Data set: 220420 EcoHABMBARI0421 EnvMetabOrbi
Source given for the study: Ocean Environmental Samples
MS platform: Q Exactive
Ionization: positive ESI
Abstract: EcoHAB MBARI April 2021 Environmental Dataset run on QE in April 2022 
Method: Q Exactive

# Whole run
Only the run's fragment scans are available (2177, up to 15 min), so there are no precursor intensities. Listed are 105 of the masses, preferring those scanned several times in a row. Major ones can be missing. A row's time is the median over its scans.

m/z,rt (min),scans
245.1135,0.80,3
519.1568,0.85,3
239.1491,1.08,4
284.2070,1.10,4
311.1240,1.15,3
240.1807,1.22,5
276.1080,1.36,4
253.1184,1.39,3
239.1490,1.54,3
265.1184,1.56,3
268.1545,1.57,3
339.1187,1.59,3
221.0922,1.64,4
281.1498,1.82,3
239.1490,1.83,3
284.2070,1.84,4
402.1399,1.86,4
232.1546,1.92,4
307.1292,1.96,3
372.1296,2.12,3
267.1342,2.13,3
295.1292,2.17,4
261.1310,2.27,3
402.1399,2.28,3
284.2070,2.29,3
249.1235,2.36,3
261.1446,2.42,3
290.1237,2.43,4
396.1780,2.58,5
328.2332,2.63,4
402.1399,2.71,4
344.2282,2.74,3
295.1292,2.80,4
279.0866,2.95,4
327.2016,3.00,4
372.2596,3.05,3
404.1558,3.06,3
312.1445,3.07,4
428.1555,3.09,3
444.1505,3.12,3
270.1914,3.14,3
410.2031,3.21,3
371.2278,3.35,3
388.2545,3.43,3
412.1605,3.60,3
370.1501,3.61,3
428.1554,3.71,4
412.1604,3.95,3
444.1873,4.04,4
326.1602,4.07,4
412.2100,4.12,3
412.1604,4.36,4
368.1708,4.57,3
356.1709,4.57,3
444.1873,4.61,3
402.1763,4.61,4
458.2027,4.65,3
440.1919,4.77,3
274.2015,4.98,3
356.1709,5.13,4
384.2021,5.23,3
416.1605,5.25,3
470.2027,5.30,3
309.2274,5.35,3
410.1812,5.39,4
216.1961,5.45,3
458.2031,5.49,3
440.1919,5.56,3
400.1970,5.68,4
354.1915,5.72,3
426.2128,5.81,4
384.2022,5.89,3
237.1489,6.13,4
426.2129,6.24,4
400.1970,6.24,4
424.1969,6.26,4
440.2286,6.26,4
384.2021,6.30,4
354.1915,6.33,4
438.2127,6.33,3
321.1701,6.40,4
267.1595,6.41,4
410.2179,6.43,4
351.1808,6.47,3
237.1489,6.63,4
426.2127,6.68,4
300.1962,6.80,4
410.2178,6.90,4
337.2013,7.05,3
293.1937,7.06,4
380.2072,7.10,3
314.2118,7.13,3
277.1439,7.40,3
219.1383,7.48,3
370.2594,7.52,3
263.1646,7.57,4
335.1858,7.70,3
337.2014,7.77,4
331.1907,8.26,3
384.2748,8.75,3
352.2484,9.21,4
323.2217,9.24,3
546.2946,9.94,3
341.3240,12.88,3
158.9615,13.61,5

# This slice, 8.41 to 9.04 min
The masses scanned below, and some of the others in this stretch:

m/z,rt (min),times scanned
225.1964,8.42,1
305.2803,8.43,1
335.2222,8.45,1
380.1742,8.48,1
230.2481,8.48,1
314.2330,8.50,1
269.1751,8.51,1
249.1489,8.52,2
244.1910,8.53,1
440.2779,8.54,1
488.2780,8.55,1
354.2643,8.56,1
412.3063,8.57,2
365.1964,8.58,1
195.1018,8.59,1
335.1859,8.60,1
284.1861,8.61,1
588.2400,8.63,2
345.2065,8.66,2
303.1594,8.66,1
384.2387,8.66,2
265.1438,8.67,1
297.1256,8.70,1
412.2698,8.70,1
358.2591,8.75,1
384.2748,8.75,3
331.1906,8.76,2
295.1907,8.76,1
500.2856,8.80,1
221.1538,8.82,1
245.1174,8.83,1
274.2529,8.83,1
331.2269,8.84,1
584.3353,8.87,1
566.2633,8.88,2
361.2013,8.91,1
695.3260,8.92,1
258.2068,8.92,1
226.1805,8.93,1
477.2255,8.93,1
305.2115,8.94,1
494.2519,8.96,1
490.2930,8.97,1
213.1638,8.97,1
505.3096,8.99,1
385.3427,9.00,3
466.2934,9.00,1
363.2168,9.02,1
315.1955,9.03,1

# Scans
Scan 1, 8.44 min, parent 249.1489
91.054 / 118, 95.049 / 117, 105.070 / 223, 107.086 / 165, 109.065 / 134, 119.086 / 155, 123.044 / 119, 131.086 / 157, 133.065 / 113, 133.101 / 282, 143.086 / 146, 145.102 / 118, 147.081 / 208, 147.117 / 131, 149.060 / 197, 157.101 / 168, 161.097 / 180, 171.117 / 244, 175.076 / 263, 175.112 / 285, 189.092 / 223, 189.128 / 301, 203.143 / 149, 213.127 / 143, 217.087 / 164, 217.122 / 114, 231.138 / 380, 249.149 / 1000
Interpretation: The ion is C15H21O3+.
Fragment ions:
- 91.054 C7H7+
- 95.049 C6H7O+
- 105.070 C8H9+
- 107.086 C8H11+
- 109.065 C7H9O+
- 119.086 C9H11+
- 123.044 C7H7O2+
- 131.086 C10H11+
- 133.065 C9H9O+
- 133.101 C10H13+
- 143.086 C11H11+
- 145.102 C11H13+
- 147.081 C10H11O+
- 147.117 C11H15+
- 149.060 C9H9O2+
- 157.101 C12H13+ (loss of C3H8O3)
- 161.097 C11H13O+ (loss of C4H8O2)
- 171.117 C13H15+ (loss of C2H6O3)
- 175.076 C11H11O2+ (loss of C4H10O)
- 175.112 C12H15O+ (loss of C3H6O2)
- 189.092 C12H13O2+ (loss of C3H8O)
- 189.128 C13H17O+ (loss of C2H4O2)
- 203.143 C14H19O+ (loss of CH2O2)
- 213.127 C15H17O+ (loss of 2 H2O)
- 217.122 C14H17O2+ (loss of CH4O)
- 231.138 C15H19O2+ (loss of H2O)
- 249.149 C15H21O3+ precursor

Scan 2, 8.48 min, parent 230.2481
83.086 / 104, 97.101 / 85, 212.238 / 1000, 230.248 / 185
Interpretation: Ion C14H32NO+, likely [M+H]+ of C14H31NO; structure open.
Fragment ions:
- 83.086 C6H11+
- 97.101 C7H13+
- 212.238 C14H30N+ (loss of H2O)
- 230.248 C14H32NO+ precursor

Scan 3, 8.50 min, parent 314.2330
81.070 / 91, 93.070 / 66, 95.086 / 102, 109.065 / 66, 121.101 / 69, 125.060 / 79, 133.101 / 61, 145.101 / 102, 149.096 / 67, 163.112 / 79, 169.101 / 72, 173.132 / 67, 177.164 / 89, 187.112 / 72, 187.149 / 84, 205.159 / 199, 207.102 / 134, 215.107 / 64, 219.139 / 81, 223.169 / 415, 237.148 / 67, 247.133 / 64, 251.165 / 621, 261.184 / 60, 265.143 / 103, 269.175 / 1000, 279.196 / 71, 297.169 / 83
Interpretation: Ion C17H32NO4+, likely [M+NH4]+ of C17H28O4; structure open.
Fragment ions:
- 81.070 C6H9+
- 93.070 C7H9+
- 95.086 C7H11+
- 109.065 C7H9O+
- 121.101 C9H13+
- 125.060 C7H9O2+
- 133.101 C10H13+
- 145.101 C11H13+
- 149.096 C10H13O+
- 163.112 C11H15O+
- 169.101 C13H13+
- 177.164 C13H21+
- 187.149 C14H19+
- 205.159 C14H21O+
- 219.139 C14H19O2+
- 223.169 C14H23O2+ (loss of C3H9NO2)
- 237.148 C14H21O3+
- 251.165 C15H23O3+
- 269.175 C15H25O4+ (loss of C2H7N)
- 279.196 C17H27O3+ (loss of H2O + NH3)

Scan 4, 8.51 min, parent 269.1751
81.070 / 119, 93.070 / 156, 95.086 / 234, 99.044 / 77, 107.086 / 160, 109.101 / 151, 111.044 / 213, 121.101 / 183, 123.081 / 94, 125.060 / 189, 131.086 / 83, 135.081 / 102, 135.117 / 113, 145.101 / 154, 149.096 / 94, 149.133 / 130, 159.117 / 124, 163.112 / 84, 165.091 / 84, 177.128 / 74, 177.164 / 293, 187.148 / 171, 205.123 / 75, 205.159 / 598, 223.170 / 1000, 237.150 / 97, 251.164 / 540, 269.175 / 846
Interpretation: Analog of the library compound (CC(C(=O)O)=C1CCC2(C)CCC(O)C(C)C2C1=O); mass difference +2.0157, +H2. Ion C15H25O4+, neutral C15H24O4. The formula is firmer than the structure.
Fragment ions:
- 81.070 C6H9+
- 93.070 C7H9+
- 95.086 C7H11+
- 107.086 C8H11+
- 109.101 C8H13+
- 121.101 C9H13+
- 123.081 C8H11O+
- 131.086 C10H11+
- 135.117 C10H15+
- 145.101 C11H13+
- 149.096 C10H13O+
- 149.133 C11H17+
- 159.117 C12H15+
- 163.112 C11H15O+
- 177.128 C12H17O+ (loss of C3H8O3)
- 177.164 C13H21+ (loss of C2H4O4)
- 187.148 C14H19+
- 205.159 C14H21O+ (loss of CH2O2 + H2O)
- 223.170 C14H23O2+ (loss of CH2O2)
- 251.164 C15H23O3+ (loss of H2O)
- 269.175 C15H25O4+ precursor

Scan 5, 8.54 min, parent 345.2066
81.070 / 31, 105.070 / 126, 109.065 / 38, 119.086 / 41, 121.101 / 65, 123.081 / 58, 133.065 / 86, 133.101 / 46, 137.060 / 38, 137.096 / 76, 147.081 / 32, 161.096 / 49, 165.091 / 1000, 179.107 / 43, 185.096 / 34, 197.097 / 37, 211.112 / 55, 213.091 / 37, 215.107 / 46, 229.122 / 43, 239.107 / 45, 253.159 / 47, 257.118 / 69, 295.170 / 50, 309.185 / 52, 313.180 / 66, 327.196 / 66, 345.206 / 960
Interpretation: The ion is C21H29O4+.
Fragment ions:
- 105.070 C8H9+
- 119.086 C9H11+
- 121.101 C9H13+
- 123.081 C8H11O+
- 133.065 C9H9O+
- 133.101 C10H13+
- 137.096 C9H13O+
- 161.096 C11H13O+
- 165.091 C10H13O2+
- 179.107 C11H15O2+
- 211.112 C15H15O+
- 215.107 C14H15O2+
- 229.122 C15H17O2+
- 253.159 C18H21O+ (loss of C3H8O3)
- 257.118 C16H17O3+ (loss of C5H12O)
- 295.170 C20H23O2+
- 309.185 C21H25O2+ (loss of 2 H2O)
- 313.180 C20H25O3+ (loss of CH4O)
- 327.196 C21H27O3+ (loss of H2O)
- 345.206 C21H29O4+ precursor

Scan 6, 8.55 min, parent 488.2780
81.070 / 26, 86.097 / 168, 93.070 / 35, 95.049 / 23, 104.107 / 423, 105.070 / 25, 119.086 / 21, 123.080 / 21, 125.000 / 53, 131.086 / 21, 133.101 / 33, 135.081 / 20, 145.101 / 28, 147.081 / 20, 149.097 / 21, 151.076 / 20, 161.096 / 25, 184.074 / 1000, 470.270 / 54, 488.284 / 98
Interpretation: Lipid: LPC 16:4 (C24H42NO7P, [M+H]+). The chain is known only by its carbons and double bonds.
Fragment ions:
- 86.097 C5H12N+
- 104.107 C5H14NO+
- 125.000 C2H6O4P+
- 184.074 C5H15NO4P+

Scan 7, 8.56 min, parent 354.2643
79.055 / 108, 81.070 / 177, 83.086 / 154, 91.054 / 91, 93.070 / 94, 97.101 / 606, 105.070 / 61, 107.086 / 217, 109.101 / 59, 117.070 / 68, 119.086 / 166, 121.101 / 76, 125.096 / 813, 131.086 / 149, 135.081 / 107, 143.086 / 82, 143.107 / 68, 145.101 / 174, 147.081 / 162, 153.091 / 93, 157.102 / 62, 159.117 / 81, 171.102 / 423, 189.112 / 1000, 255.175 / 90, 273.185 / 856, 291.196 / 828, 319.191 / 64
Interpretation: Ion C20H36NO4+, likely [M+NH4]+ of C20H32O4; structure open.
Fragment ions:
- 79.055 C6H7+
- 81.070 C6H9+
- 83.086 C6H11+
- 91.054 C7H7+
- 93.070 C7H9+
- 97.101 C7H13+
- 105.070 C8H9+
- 107.086 C8H11+
- 109.101 C8H13+
- 117.070 C9H9+
- 119.086 C9H11+
- 121.101 C9H13+
- 125.096 C8H13O+
- 131.086 C10H11+
- 135.081 C9H11O+
- 143.086 C11H11+
- 143.107 C8H15O2+
- 145.101 C11H13+
- 147.081 C10H11O+
- 153.091 C9H13O2+
- 157.102 C12H13+
- 159.117 C12H15+
- 171.102 C9H15O3+
- 189.112 C9H17O4+
- 255.175 C18H23O+
- 273.185 C18H25O2+
- 291.196 C18H27O3+

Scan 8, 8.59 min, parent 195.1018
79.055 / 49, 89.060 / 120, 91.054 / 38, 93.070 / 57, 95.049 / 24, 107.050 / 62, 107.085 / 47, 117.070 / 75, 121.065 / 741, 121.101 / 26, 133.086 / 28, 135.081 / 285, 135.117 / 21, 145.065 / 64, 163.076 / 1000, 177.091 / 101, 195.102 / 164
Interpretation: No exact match. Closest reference: Methyl jasmonate, CCC=CCC1C(=O)CCC1CC(=O)OC ([M+H]+ 225.1485), shifted by -30.0470 (-C2H6). Likely C11H14O3, observed as [M+H]+. The link is tentative.
Fragment ions:
- 79.055 C6H7+
- 91.054 C7H7+
- 93.070 C7H9+
- 95.049 C6H7O+
- 107.085 C8H11+ (loss of C3H4O3)
- 117.070 C9H9+ (loss of C2H6O3)
- 121.065 C8H9O+ (loss of C3H6O2)
- 121.101 C9H13+ (loss of C2H2O3)
- 135.081 C9H11O+ (loss of C2H4O2)
- 145.065 C10H9O+
- 163.076 C10H11O2+ (loss of CH4O)
- 177.091 C11H13O2+ (loss of H2O)
- 195.102 C11H15O3+ precursor

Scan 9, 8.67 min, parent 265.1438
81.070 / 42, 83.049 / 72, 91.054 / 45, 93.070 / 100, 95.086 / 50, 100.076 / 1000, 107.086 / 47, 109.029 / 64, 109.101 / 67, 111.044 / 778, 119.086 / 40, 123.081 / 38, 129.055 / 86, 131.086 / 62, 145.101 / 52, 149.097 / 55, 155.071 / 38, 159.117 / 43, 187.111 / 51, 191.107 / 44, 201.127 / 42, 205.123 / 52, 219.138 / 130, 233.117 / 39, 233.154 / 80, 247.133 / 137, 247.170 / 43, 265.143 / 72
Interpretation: The ion is C15H21O4+.
Fragment ions:
- 81.070 C6H9+
- 83.049 C5H7O+
- 91.054 C7H7+
- 93.070 C7H9+
- 95.086 C7H11+
- 107.086 C8H11+
- 109.029 C6H5O2+
- 109.101 C8H13+
- 111.044 C6H7O2+
- 119.086 C9H11+
- 129.055 C6H9O3+
- 131.086 C10H11+
- 145.101 C11H13+
- 149.097 C10H13O+
- 159.117 C12H15+
- 187.111 C13H15O+ (loss of C2H6O3)
- 191.107 C12H15O2+ (loss of C3H6O2)
- 201.127 C14H17O+ (loss of CH2O2 + H2O)
- 205.123 C13H17O2+ (loss of C2H4O2)
- 219.138 C14H19O2+ (loss of CH2O2)
- 247.133 C15H19O3+ (loss of H2O)
- 265.143 C15H21O4+ precursor

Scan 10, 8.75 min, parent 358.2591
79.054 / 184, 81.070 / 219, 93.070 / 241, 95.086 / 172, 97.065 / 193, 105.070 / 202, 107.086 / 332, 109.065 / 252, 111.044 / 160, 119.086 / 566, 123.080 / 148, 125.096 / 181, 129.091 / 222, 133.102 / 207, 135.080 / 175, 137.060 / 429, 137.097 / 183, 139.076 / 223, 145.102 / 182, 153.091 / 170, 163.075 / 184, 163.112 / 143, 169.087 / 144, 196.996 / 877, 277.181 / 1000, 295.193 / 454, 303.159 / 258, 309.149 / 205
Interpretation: Ion C19H36NO5+, likely [M+NH4]+ of C19H32O5; structure open.
Fragment ions:
- 79.054 C6H7+
- 81.070 C6H9+
- 93.070 C7H9+
- 95.086 C7H11+
- 97.065 C6H9O+
- 105.070 C8H9+
- 107.086 C8H11+
- 109.065 C7H9O+
- 111.044 C6H7O2+
- 119.086 C9H11+
- 123.080 C8H11O+
- 125.096 C8H13O+
- 129.091 C7H13O2+
- 133.102 C10H13+
- 135.080 C9H11O+
- 137.060 C8H9O2+
- 137.097 C9H13O+
- 139.076 C8H11O2+
- 145.102 C11H13+
- 153.091 C9H13O2+
- 163.075 C10H11O2+
- 163.112 C11H15O+
- 169.087 C9H13O3+
- 277.181 C17H25O3+

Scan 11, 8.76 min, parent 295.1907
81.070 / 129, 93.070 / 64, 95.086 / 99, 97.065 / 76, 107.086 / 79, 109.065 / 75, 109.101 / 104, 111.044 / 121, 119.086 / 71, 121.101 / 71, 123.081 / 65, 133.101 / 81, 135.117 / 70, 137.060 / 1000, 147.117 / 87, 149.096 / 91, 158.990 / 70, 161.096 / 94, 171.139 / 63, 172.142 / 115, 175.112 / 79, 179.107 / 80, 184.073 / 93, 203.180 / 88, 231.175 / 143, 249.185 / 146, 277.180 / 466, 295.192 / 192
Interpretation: The ion is C17H27O4+.
Fragment ions:
- 81.070 C6H9+
- 93.070 C7H9+
- 95.086 C7H11+
- 97.065 C6H9O+
- 107.086 C8H11+
- 109.065 C7H9O+
- 109.101 C8H13+
- 111.044 C6H7O2+
- 119.086 C9H11+
- 121.101 C9H13+
- 123.081 C8H11O+
- 133.101 C10H13+
- 135.117 C10H15+
- 137.060 C8H9O2+
- 147.117 C11H15+
- 149.096 C10H13O+
- 161.096 C11H13O+
- 171.139 C10H19O2+
- 175.112 C12H15O+
- 179.107 C11H15O2+
- 203.180 C15H23+ (loss of C2H4O4)
- 231.175 C16H23O+ (loss of CH2O2 + H2O)
- 249.185 C16H25O2+ (loss of CH2O2)
- 277.180 C17H25O3+ (loss of H2O)
- 295.192 C17H27O4+ precursor

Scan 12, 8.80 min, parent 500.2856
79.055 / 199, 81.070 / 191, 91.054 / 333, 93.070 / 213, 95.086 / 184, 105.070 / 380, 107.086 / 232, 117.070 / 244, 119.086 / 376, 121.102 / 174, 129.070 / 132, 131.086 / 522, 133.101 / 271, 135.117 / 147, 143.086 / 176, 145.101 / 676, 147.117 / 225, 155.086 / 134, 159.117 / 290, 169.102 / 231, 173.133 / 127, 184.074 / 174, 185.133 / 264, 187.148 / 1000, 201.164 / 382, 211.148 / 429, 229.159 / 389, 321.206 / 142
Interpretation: The ion is C25H42NO9+.
Fragment ions:
- 79.055 C6H7+
- 81.070 C6H9+
- 91.054 C7H7+
- 93.070 C7H9+
- 95.086 C7H11+
- 105.070 C8H9+
- 107.086 C8H11+
- 117.070 C9H9+
- 119.086 C9H11+
- 121.102 C9H13+
- 129.070 C10H9+
- 131.086 C10H11+
- 133.101 C10H13+
- 135.117 C10H15+
- 143.086 C11H11+
- 145.101 C11H13+
- 147.117 C11H15+
- 155.086 C12H11+
- 159.117 C12H15+
- 169.102 C13H13+
- 173.133 C13H17+
- 185.133 C14H17+
- 187.148 C14H19+
- 201.164 C15H21+
- 211.148 C16H19+
- 229.159 C16H21O+
- 321.206 C19H29O4+

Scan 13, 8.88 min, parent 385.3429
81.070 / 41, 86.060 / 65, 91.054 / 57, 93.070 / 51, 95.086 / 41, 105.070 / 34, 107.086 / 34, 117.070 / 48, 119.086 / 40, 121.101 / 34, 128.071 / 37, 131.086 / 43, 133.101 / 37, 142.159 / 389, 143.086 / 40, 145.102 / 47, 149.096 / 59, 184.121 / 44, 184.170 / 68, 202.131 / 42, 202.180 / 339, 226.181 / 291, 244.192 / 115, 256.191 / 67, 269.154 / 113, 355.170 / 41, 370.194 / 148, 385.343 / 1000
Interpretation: Ion C22H45N2O3+, likely [M+H]+ of C22H44N2O3; structure open.
Fragment ions:
- 81.070 C6H9+
- 86.060 C4H8NO+
- 91.054 C7H7+
- 93.070 C7H9+
- 95.086 C7H11+
- 105.070 C8H9+
- 107.086 C8H11+
- 117.070 C9H9+
- 119.086 C9H11+
- 121.101 C9H13+
- 128.071 C6H10NO2+
- 131.086 C10H11+
- 133.101 C10H13+
- 142.159 C9H20N+
- 143.086 C11H11+
- 145.102 C11H13+
- 149.096 C10H13O+
- 184.170 C11H22NO+
- 202.180 C11H24NO2+
- 226.181 C13H24NO2+
- 244.192 C13H26NO3+
- 256.191 C14H26NO3+
- 385.343 C22H45N2O3+ precursor

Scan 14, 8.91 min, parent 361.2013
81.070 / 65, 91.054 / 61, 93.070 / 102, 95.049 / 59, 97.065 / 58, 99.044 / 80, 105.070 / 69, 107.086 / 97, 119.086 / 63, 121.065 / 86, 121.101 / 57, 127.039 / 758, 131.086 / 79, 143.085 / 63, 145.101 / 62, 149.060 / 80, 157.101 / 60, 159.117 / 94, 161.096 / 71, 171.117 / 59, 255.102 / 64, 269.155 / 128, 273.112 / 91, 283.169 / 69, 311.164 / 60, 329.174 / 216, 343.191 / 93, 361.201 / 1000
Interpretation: The ion is C21H29O5+.
Fragment ions:
- 81.070 C6H9+
- 91.054 C7H7+
- 93.070 C7H9+
- 95.049 C6H7O+
- 97.065 C6H9O+
- 99.044 C5H7O2+
- 105.070 C8H9+
- 107.086 C8H11+
- 119.086 C9H11+
- 121.065 C8H9O+
- 121.101 C9H13+
- 127.039 C6H7O3+
- 131.086 C10H11+
- 143.085 C11H11+
- 145.101 C11H13+
- 149.060 C9H9O2+
- 157.101 C12H13+
- 159.117 C12H15+
- 161.096 C11H13O+
- 171.117 C13H15+
- 269.155 C18H21O2+ (loss of C3H8O3)
- 273.112 C16H17O4+ (loss of C5H12O)
- 283.169 C19H23O2+ (loss of C2H6O3)
- 311.164 C20H23O3+
- 329.174 C20H25O4+ (loss of CH4O)
- 343.191 C21H27O4+ (loss of H2O)
- 361.201 C21H29O5+ precursor

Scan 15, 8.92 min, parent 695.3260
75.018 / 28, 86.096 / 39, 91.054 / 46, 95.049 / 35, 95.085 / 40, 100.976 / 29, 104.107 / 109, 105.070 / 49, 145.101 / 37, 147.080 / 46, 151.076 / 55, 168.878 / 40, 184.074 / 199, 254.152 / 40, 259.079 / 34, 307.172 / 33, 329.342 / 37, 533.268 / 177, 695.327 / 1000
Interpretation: Small ions: 151.076 C9H11O2+, 105.070 C8H9+, 104.107 C5H14NO+, 95.085 C7H11+, 95.049 C6H7O+, 91.054 C7H7+, 86.096 C5H12N+.

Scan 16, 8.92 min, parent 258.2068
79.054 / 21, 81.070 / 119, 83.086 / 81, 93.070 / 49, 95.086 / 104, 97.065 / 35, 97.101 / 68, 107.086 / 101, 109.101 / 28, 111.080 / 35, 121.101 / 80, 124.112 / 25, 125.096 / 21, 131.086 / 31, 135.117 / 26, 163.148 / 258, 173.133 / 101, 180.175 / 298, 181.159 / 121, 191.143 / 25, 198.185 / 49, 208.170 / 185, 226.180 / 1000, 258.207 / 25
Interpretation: The ion is C14H28NO3+. Likely class: Fatty Acyls.
Fragment ions:
- 81.070 C6H9+
- 83.086 C6H11+
- 93.070 C7H9+
- 95.086 C7H11+
- 97.101 C7H13+
- 107.086 C8H11+
- 121.101 C9H13+
- 163.148 C12H19+
- 173.133 C13H17+
- 180.175 C12H22N+ (loss of C2H6O3)
- 181.159 C12H21O+ (loss of C2H7NO2)
- 198.185 C12H24NO+ (loss of C2H4O2)
- 208.170 C13H22NO+
- 226.180 C13H24NO2+ (loss of CH4O)
- 258.207 C14H28NO3+ precursor

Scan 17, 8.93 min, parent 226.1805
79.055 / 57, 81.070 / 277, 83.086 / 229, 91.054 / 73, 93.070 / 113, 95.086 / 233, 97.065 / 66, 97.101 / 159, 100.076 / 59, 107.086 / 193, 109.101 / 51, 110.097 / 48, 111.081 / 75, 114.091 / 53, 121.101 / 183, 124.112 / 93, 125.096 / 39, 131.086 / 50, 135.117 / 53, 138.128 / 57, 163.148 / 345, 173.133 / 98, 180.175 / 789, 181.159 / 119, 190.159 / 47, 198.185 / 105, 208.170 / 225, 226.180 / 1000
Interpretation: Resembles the [M+H-H2O]+ spectrum of Brassylic acid (O=C(O)CCCCCCCCCCCC(=O)O, m/z 227.1642); the precursor differs by +HN -O. That gives C13H24NO2+. Reads as O replaced by NH (such as acid to amide). The scaffold is a hypothesis.
Fragment ions:
- 79.055 C6H7+
- 81.070 C6H9+
- 83.086 C6H11+
- 91.054 C7H7+
- 93.070 C7H9+
- 95.086 C7H11+
- 97.065 C6H9O+
- 97.101 C7H13+
- 100.076 C5H10NO+
- 107.086 C8H11+
- 109.101 C8H13+
- 110.097 C7H12N+
- 111.081 C7H11O+
- 114.091 C6H12NO+
- 121.101 C9H13+
- 124.112 C8H14N+
- 125.096 C8H13O+
- 131.086 C10H11+
- 135.117 C10H15+ (loss of C3H9NO2)
- 138.128 C9H16N+ (loss of C4H8O2)
- 163.148 C12H19+ (loss of CH5NO2)
- 173.133 C13H17+ (loss of 2 H2O + NH3)
- 180.175 C12H22N+ (loss of CH2O2)
- 181.159 C12H21O+ (loss of CH3NO)
- 190.159 C13H20N+ (loss of 2 H2O)
- 208.170 C13H22NO+ (loss of H2O)
- 226.180 C13H24NO2+ precursor

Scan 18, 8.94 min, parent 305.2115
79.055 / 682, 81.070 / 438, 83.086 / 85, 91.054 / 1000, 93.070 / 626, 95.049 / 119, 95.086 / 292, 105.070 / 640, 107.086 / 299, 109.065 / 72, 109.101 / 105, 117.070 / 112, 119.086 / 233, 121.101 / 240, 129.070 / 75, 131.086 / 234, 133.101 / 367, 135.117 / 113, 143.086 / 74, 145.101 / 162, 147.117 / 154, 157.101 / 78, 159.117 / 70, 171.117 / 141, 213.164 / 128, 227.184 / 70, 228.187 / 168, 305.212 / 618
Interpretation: The ion is C19H29O3+.
Fragment ions:
- 79.055 C6H7+
- 81.070 C6H9+
- 83.086 C6H11+
- 91.054 C7H7+
- 93.070 C7H9+
- 95.049 C6H7O+
- 95.086 C7H11+
- 105.070 C8H9+
- 107.086 C8H11+
- 109.065 C7H9O+
- 109.101 C8H13+
- 117.070 C9H9+
- 119.086 C9H11+
- 121.101 C9H13+
- 129.070 C10H9+
- 131.086 C10H11+
- 133.101 C10H13+
- 135.117 C10H15+
- 143.086 C11H11+
- 145.101 C11H13+
- 147.117 C11H15+
- 157.101 C12H13+
- 159.117 C12H15+
- 171.117 C13H15+
- 213.164 C16H21+ (loss of C3H8O3)
- 228.187 C17H24+•
- 305.212 C19H29O3+ precursor

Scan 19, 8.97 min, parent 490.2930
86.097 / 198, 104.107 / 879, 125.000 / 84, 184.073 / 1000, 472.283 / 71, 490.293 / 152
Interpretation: Lipid: LPC 16:3 (C24H44NO7P, [M+H]+).
Fragment ions:
- 86.097 C5H12N+
- 104.107 C5H14NO+
- 125.000 C2H6O4P+
- 184.073 C5H15NO4P+
- 472.283 C24H43NO6P+ (loss of H2O)
- 490.293 C24H45NO7P+ precursor

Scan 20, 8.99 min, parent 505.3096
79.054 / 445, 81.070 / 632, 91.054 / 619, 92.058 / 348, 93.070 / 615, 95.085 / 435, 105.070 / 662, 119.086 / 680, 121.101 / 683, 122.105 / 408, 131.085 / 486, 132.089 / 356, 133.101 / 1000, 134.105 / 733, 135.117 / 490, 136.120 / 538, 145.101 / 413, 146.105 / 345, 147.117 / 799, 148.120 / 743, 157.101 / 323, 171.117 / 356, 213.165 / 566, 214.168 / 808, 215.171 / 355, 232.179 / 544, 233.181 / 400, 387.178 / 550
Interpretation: Small ions: 171.117 C13H15+, 157.101 C12H13+, 147.117 C11H15+, 145.101 C11H13+, 135.117 C10H15+, 133.101 C10H13+, 131.085 C10H11+, 121.101 C9H13+, 119.086 C9H11+, 105.070 C8H9+, 95.085 C7H11+, 93.070 C7H9+, 91.054 C7H7+, 81.070 C6H9+, 79.054 C6H7+. Candidate ion formulas, none certain: C28H45N2O4S+, score 0.46.

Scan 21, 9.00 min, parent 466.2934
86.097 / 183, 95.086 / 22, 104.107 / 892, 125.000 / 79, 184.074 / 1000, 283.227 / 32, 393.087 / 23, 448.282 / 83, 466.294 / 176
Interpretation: Fragments are those of a lysophosphatidylcholine. Mass fits LPC 14:1, C22H44NO7P, as [M+H]+.
Fragment ions:
- 86.097 C5H12N+
- 104.107 C5H14NO+
- 125.000 C2H6O4P+
- 184.074 C5H15NO4P+
- 448.282 C22H43NO6P+ (loss of H2O)
- 466.294 C22H45NO7P+ precursor

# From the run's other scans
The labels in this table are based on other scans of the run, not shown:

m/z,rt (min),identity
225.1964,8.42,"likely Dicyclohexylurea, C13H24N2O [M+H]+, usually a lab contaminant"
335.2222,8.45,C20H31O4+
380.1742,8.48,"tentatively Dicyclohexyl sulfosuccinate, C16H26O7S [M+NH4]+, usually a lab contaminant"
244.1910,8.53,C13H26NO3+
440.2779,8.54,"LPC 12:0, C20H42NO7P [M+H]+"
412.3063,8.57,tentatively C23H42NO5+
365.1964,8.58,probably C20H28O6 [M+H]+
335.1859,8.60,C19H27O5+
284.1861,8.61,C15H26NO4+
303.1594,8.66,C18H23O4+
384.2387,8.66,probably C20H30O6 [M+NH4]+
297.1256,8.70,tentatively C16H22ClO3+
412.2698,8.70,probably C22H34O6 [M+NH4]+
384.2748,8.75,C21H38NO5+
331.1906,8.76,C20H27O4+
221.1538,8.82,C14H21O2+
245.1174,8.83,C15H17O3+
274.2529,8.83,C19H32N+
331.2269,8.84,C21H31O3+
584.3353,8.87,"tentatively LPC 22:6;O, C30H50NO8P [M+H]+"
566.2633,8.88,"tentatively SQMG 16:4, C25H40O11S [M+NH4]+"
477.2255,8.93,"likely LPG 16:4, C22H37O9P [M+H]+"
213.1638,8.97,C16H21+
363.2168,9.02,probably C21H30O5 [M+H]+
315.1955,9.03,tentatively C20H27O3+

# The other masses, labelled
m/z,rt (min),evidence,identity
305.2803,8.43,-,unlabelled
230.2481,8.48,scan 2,probably C14H31NO [M+H]+
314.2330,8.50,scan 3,probably C17H28O4 [M+NH4]+
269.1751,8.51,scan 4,C15H25O4+
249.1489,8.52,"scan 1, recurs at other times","C15H21O3+ (perhaps background, or a peak's tail)"
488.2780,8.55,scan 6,"LPC 16:4, C24H42NO7P [M+H]+"
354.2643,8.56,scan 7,probably C20H32O4 [M+NH4]+
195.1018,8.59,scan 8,probably C11H14O3 [M+H]+
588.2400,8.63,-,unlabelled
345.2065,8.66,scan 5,C21H29O4+
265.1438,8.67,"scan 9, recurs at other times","C15H21O4+ (perhaps background, or a peak's tail)"
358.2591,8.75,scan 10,probably C19H32O5 [M+NH4]+
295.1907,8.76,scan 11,C17H27O4+
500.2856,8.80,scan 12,C25H42NO9+
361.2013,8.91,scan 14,C21H29O5+
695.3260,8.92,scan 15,unlabelled
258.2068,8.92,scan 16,C14H28NO3+
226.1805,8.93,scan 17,C13H24NO2+
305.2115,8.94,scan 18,C19H29O3+
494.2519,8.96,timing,probably [M+NH4]+ of the molecule that gives 477.2255 (likely LPG 16:4)
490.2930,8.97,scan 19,"LPC 16:3, C24H44NO7P [M+H]+"
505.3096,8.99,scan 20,unlabelled
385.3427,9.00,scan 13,probably C22H44N2O3 [M+H]+
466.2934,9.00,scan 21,"LPC 14:1, C22H44NO7P [M+H]+"

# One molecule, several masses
- At 8.93 min, 2 masses probably come from one molecule, likely LPG 16:4 (C22H37O9P): 477.2255 [M+H]+ and 494.2519 [M+NH4]+.